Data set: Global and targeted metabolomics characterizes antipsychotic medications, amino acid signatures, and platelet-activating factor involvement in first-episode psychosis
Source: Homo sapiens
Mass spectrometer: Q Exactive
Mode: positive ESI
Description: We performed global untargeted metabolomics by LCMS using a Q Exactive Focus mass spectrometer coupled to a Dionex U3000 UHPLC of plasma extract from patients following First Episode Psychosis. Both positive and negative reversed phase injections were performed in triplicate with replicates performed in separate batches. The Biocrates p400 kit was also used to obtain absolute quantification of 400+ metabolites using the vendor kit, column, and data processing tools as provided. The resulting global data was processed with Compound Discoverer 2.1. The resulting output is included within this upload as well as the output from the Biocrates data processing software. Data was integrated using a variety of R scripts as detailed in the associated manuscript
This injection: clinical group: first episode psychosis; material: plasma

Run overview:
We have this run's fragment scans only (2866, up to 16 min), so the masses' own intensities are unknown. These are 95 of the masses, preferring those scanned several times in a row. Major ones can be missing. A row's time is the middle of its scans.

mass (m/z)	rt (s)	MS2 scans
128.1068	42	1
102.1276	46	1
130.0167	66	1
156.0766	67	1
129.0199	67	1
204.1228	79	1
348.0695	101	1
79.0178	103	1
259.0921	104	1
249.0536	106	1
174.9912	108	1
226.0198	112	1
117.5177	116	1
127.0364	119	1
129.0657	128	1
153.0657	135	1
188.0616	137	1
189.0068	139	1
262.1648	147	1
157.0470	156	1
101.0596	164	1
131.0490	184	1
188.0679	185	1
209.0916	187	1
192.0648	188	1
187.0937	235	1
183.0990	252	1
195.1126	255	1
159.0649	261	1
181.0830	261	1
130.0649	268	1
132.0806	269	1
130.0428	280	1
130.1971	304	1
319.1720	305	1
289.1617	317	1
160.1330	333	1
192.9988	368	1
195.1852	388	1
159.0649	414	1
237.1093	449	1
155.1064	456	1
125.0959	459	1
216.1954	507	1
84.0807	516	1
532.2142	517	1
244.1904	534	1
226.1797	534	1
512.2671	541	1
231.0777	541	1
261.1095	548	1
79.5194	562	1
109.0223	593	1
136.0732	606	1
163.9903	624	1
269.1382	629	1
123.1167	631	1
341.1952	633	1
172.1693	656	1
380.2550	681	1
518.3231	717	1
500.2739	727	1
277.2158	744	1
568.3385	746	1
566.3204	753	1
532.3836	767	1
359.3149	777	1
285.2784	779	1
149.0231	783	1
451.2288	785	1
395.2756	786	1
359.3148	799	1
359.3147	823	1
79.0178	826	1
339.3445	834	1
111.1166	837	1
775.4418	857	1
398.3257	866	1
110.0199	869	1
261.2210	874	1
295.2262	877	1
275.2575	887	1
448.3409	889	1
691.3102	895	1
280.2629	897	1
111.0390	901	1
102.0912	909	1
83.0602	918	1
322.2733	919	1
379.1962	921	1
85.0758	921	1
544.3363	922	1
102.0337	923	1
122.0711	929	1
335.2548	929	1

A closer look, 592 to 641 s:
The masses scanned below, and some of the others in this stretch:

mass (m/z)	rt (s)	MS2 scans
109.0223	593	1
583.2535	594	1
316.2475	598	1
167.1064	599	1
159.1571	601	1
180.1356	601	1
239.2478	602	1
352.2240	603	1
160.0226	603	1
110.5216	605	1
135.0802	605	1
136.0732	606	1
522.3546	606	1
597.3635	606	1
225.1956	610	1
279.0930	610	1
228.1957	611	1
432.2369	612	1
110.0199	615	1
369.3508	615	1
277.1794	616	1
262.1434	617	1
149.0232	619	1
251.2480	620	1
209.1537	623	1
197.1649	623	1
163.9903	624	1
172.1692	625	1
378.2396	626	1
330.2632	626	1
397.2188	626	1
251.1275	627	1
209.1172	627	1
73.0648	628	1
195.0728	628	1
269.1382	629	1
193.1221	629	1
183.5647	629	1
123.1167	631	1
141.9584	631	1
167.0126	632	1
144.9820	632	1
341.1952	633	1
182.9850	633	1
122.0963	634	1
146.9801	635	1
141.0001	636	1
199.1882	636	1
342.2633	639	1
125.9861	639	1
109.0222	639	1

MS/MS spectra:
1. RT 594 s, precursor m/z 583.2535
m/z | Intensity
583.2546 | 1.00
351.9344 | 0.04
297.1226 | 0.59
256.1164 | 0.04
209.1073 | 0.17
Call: Likely formula C33H34N4O6 ([M+H]+, ion C33H35N4O6+).
Peaks:
  m/z 209.1073 C14H13N2+
  m/z 297.1226 C17H17N2O3+
  m/z 583.2546 C33H35N4O6+ precursor

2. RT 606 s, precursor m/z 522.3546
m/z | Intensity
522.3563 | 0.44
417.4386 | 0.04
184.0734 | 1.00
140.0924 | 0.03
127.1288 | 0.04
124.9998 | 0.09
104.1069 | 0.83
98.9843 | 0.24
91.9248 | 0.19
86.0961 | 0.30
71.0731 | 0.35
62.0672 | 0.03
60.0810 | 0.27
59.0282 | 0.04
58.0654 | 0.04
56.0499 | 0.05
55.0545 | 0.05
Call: lysophosphatidylcholine; LPC 18:1; C26H52NO7P; [M+H]+.
Peaks:
  m/z 55.0545 C4H7+
  m/z 56.0499 C3H6N+
  m/z 60.0810 C3H10N+
  m/z 86.0961 C5H12N+
  m/z 98.9843 H4O4P+
  m/z 104.1069 C5H14NO+
  m/z 124.9998 C2H6O4P+
  m/z 184.0734 C5H15NO4P+
  m/z 522.3563 C26H53NO7P+ precursor

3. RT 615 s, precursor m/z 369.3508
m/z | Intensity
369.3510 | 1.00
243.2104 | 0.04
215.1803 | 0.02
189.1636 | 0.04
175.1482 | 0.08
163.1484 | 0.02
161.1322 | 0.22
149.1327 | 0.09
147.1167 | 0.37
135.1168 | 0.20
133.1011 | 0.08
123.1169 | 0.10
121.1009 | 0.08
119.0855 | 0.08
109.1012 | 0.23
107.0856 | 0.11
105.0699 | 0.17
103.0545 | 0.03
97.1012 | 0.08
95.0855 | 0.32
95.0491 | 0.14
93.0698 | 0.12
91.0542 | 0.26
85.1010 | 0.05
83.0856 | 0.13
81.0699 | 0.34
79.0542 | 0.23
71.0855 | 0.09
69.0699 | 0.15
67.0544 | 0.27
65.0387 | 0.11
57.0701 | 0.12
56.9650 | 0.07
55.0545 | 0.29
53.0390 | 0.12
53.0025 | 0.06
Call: The ion is C27H45+. Class: Steroids and steroid derivatives.
Peaks:
  m/z 53.0390 C4H5+
  m/z 55.0545 C4H7+
  m/z 57.0701 C4H9+
  m/z 65.0387 C5H5+
  m/z 67.0544 C5H7+
  m/z 69.0699 C5H9+
  m/z 71.0855 C5H11+
  m/z 79.0542 C6H7+
  m/z 81.0699 C6H9+
  m/z 83.0856 C6H11+
  m/z 85.1010 C6H13+
  m/z 91.0542 C7H7+
  m/z 93.0698 C7H9+
  m/z 95.0855 C7H11+
  m/z 97.1012 C7H13+
  m/z 103.0545 C8H7+
  m/z 105.0699 C8H9+
  m/z 107.0856 C8H11+
  m/z 109.1012 C8H13+
  m/z 119.0855 C9H11+
  m/z 121.1009 C9H13+
  m/z 123.1169 C9H15+
  m/z 133.1011 C10H13+
  m/z 135.1168 C10H15+
  m/z 147.1167 C11H15+
  m/z 149.1327 C11H17+
  m/z 161.1322 C12H17+
  m/z 163.1484 C12H19+
  m/z 175.1482 C13H19+
  m/z 189.1636 C14H21+
  m/z 243.2104 C18H27+
  m/z 369.3510 C27H45+ precursor

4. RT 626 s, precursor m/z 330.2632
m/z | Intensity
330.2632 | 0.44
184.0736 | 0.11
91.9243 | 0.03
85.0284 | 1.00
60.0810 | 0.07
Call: CAR 11:0, C18H35NO4, [M+H]+; acylcarnitine by its class-specific fragments.
Peaks:
  m/z 60.0810 C3H10N+
  m/z 85.0284 C4H5O2+
  m/z 330.2632 C18H36NO4+ precursor

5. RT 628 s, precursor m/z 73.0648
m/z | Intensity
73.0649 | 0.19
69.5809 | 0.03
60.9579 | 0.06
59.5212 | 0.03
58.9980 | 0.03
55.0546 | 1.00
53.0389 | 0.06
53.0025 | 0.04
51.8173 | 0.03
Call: Likely formula C4H8O ([M+H]+, ion C4H9O+).
Ranked candidates for C4H8O [M+H]+:
  Tetrahydrofuran, C1CCOC1 0.34
  Butanone, CCC(C)=O 0.08
  2-methylpropanal, CC(C)C=O 0.06
  Cyclobutanol, OC1CCC1 0.03
  other 0.49
Peaks:
  m/z 55.0546 C4H7+ (loss of H2O)
  m/z 73.0649 C4H9O+ precursor

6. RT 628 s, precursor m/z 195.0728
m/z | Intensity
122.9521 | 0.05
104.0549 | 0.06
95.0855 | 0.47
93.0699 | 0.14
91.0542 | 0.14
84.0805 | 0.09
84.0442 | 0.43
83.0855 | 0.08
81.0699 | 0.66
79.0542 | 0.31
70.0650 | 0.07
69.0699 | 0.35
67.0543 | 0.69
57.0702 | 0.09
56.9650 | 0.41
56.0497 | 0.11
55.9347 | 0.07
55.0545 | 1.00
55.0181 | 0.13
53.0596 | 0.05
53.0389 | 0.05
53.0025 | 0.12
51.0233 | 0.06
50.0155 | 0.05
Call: Small ions: 84.0805 C5H10N+, 84.0442 C4H6NO+, 70.0650 C4H8N+, 69.0699 C5H9+, 67.0543 C5H7+, 57.0702 C4H9+, 56.0497 C3H6N+, 55.0545 C4H7+, 55.0181 C3H3O+, 53.0389 C4H5+, 51.0233 C4H3+. No formula scored well. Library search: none.

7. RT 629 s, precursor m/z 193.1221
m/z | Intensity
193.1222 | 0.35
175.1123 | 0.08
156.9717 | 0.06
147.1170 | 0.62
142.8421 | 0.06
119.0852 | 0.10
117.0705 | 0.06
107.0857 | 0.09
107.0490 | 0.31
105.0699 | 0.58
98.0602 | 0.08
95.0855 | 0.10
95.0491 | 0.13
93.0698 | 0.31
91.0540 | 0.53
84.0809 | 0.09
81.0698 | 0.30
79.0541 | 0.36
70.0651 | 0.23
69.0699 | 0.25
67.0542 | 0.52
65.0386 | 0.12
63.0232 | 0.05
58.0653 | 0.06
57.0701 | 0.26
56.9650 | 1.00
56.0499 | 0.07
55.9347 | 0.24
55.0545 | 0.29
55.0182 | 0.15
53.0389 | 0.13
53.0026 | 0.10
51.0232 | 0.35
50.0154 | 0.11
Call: Neutral losses: CH2O2 to 147.1170. Small ions: 147.1170 C11H15+, 119.0852 C9H11+, 107.0857 C8H11+, 107.0490 C7H7O+, 105.0699 C8H9+, 95.0855 C7H11+, 95.0491 C6H7O+, 93.0698 C7H9+, 91.0540 C7H7+, 84.0809 C5H10N+, 81.0698 C6H9+, 79.0541 C6H7+, 70.0651 C4H8N+, 69.0699 C5H9+, 67.0542 C5H7+, 65.0386 C5H5+, 63.0232 C5H3+, 58.0653 C3H8N+, 57.0701 C4H9+, 56.0499 C3H6N+, 55.0545 C4H7+, 55.0182 C3H3O+, 53.0389 C4H5+, 51.0232 C4H3+. No formula scored well. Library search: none.

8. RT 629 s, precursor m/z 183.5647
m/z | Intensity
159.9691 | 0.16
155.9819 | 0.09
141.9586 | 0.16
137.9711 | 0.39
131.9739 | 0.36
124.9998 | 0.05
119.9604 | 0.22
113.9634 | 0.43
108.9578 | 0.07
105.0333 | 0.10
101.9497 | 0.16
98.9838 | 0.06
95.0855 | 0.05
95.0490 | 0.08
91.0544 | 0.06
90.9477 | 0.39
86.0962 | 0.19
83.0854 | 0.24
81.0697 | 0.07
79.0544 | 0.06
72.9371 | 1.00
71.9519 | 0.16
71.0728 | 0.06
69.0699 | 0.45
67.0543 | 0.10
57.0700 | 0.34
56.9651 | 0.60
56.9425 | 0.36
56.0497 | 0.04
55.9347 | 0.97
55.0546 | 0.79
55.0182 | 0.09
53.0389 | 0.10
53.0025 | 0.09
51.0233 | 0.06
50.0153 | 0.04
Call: No formula scored well. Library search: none.

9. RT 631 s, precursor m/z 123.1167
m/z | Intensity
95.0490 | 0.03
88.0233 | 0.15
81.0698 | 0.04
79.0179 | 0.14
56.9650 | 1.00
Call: Tentative composition C9H15+. This spectrum alone may not be enough to confirm it. Much of the strong signal is not assigned to this ion.

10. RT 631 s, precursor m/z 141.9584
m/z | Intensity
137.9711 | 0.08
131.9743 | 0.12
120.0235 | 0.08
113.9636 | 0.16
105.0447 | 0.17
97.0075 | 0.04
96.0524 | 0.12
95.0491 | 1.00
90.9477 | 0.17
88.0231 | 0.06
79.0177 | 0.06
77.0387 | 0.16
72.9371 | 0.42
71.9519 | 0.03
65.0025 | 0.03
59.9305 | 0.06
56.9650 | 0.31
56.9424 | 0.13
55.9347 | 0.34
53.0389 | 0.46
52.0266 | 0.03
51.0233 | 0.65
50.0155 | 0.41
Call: Reads as iron adduct ion (FeC3H4NO2+).

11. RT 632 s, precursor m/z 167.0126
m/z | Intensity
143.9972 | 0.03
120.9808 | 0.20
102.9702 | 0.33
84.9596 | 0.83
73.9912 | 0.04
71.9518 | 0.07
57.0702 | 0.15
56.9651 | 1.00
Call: Reads as inorganic or metal-containing ion.

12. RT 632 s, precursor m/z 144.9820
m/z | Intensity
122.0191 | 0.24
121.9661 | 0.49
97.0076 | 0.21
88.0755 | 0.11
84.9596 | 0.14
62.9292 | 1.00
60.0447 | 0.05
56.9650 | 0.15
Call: Reads as inorganic or metal-containing ion. A better scan would help confirm this.

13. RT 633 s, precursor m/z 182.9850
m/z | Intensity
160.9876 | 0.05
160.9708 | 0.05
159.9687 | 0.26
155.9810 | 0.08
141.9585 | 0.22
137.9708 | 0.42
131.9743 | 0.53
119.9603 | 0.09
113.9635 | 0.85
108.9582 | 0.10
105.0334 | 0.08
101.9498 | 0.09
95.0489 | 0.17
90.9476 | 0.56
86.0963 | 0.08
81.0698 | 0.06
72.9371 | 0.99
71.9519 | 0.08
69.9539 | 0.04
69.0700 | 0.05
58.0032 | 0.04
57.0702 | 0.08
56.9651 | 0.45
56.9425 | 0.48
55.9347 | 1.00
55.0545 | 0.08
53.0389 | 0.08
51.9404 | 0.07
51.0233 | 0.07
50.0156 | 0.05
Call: Reads as inorganic or metal-containing ion.

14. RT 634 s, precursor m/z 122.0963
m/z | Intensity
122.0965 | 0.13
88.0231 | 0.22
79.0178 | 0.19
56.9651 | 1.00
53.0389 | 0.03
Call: Tentative composition C8H12N+. This spectrum alone may not be enough to confirm it. Much of the strong signal is not assigned to this ion.

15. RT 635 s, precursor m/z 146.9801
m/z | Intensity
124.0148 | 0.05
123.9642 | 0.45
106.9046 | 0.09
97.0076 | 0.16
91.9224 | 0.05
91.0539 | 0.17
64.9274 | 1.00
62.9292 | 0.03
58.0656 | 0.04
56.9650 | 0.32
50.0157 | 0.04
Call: Reads as inorganic or metal-containing ion.

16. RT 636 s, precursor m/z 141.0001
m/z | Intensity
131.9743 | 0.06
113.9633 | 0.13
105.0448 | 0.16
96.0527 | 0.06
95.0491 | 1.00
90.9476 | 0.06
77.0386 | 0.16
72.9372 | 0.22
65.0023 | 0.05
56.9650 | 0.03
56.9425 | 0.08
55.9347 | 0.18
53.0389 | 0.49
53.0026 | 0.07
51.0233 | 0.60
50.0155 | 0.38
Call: The ion is C6H5O2S+. Much of the strong signal is not assigned to this ion.

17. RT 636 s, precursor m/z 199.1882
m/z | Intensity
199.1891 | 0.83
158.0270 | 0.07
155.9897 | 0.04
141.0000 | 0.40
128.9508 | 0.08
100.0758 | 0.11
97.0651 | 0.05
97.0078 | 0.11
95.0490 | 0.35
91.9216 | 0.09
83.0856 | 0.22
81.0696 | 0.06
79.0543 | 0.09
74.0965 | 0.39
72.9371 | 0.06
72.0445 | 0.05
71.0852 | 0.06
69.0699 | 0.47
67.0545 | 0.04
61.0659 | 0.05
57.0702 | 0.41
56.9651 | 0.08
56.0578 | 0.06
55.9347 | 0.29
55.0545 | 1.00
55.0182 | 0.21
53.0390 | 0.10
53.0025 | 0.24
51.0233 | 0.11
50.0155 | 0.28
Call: Likely formula C12H23NO ([M+H]+, ion C12H24NO+). The selected precursor is its M+1 isotope peak.

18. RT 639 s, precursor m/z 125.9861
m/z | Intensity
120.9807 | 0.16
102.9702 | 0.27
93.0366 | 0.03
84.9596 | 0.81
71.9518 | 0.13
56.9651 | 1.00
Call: Reads as inorganic or metal-containing ion.

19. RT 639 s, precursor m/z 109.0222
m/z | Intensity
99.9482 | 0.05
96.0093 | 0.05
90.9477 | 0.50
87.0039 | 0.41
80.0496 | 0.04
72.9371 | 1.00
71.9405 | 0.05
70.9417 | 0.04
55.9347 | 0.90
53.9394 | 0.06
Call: Reads as inorganic or metal-containing ion.

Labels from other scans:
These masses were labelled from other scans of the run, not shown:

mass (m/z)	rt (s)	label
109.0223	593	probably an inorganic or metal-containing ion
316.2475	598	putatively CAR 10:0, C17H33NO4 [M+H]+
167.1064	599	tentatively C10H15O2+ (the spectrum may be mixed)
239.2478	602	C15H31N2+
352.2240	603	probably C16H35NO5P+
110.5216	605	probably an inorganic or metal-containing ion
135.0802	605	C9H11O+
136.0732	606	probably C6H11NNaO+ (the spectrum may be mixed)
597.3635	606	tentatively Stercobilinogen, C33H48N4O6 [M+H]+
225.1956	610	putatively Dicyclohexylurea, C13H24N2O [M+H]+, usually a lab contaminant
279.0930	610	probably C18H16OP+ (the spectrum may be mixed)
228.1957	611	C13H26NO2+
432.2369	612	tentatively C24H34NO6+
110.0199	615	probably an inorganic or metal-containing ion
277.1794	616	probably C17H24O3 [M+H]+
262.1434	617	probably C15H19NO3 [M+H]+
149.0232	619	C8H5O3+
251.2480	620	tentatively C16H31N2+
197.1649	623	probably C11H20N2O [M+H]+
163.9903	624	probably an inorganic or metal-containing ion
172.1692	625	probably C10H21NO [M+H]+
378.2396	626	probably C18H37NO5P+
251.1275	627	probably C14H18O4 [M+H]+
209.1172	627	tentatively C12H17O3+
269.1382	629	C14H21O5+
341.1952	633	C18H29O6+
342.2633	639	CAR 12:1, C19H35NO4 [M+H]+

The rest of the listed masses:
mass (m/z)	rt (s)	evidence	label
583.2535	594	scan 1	probably C33H34N4O6 [M+H]+
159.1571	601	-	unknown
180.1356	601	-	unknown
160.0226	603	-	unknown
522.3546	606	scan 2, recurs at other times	LPC 18:1, C26H52NO7P [M+H]+ (perhaps background, or a peak's tail)
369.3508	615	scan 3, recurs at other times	C27H45+ (perhaps background, or a peak's tail)
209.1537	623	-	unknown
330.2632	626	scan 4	CAR 11:0, C18H35NO4 [M+H]+
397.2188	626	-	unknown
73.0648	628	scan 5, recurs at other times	probably C4H8O [M+H]+ (perhaps background, or a peak's tail)
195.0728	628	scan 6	unknown
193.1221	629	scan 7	unknown
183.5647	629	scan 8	unknown
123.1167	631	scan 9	tentatively C9H15+ (the spectrum may be mixed)
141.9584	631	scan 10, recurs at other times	probably an iron adduct ion (perhaps background, or a peak's tail)
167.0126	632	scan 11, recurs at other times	probably an inorganic or metal-containing ion (perhaps background, or a peak's tail)
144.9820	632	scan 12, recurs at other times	probably an inorganic or metal-containing ion (perhaps background, or a peak's tail)
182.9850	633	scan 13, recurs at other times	probably an inorganic or metal-containing ion (perhaps background, or a peak's tail)
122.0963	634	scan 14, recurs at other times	tentatively C8H12N+ (the spectrum may be mixed) (perhaps background, or a peak's tail)
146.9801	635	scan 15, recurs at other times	probably an inorganic or metal-containing ion (perhaps background, or a peak's tail)
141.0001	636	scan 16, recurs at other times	probably C6H5O2S+ (the spectrum may be mixed) (perhaps background, or a peak's tail)
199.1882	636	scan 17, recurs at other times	perhaps an isotope peak of C12H24NO+ (perhaps background, or a peak's tail)
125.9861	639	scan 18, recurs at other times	probably an inorganic or metal-containing ion (perhaps background, or a peak's tail)
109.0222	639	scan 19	probably an inorganic or metal-containing ion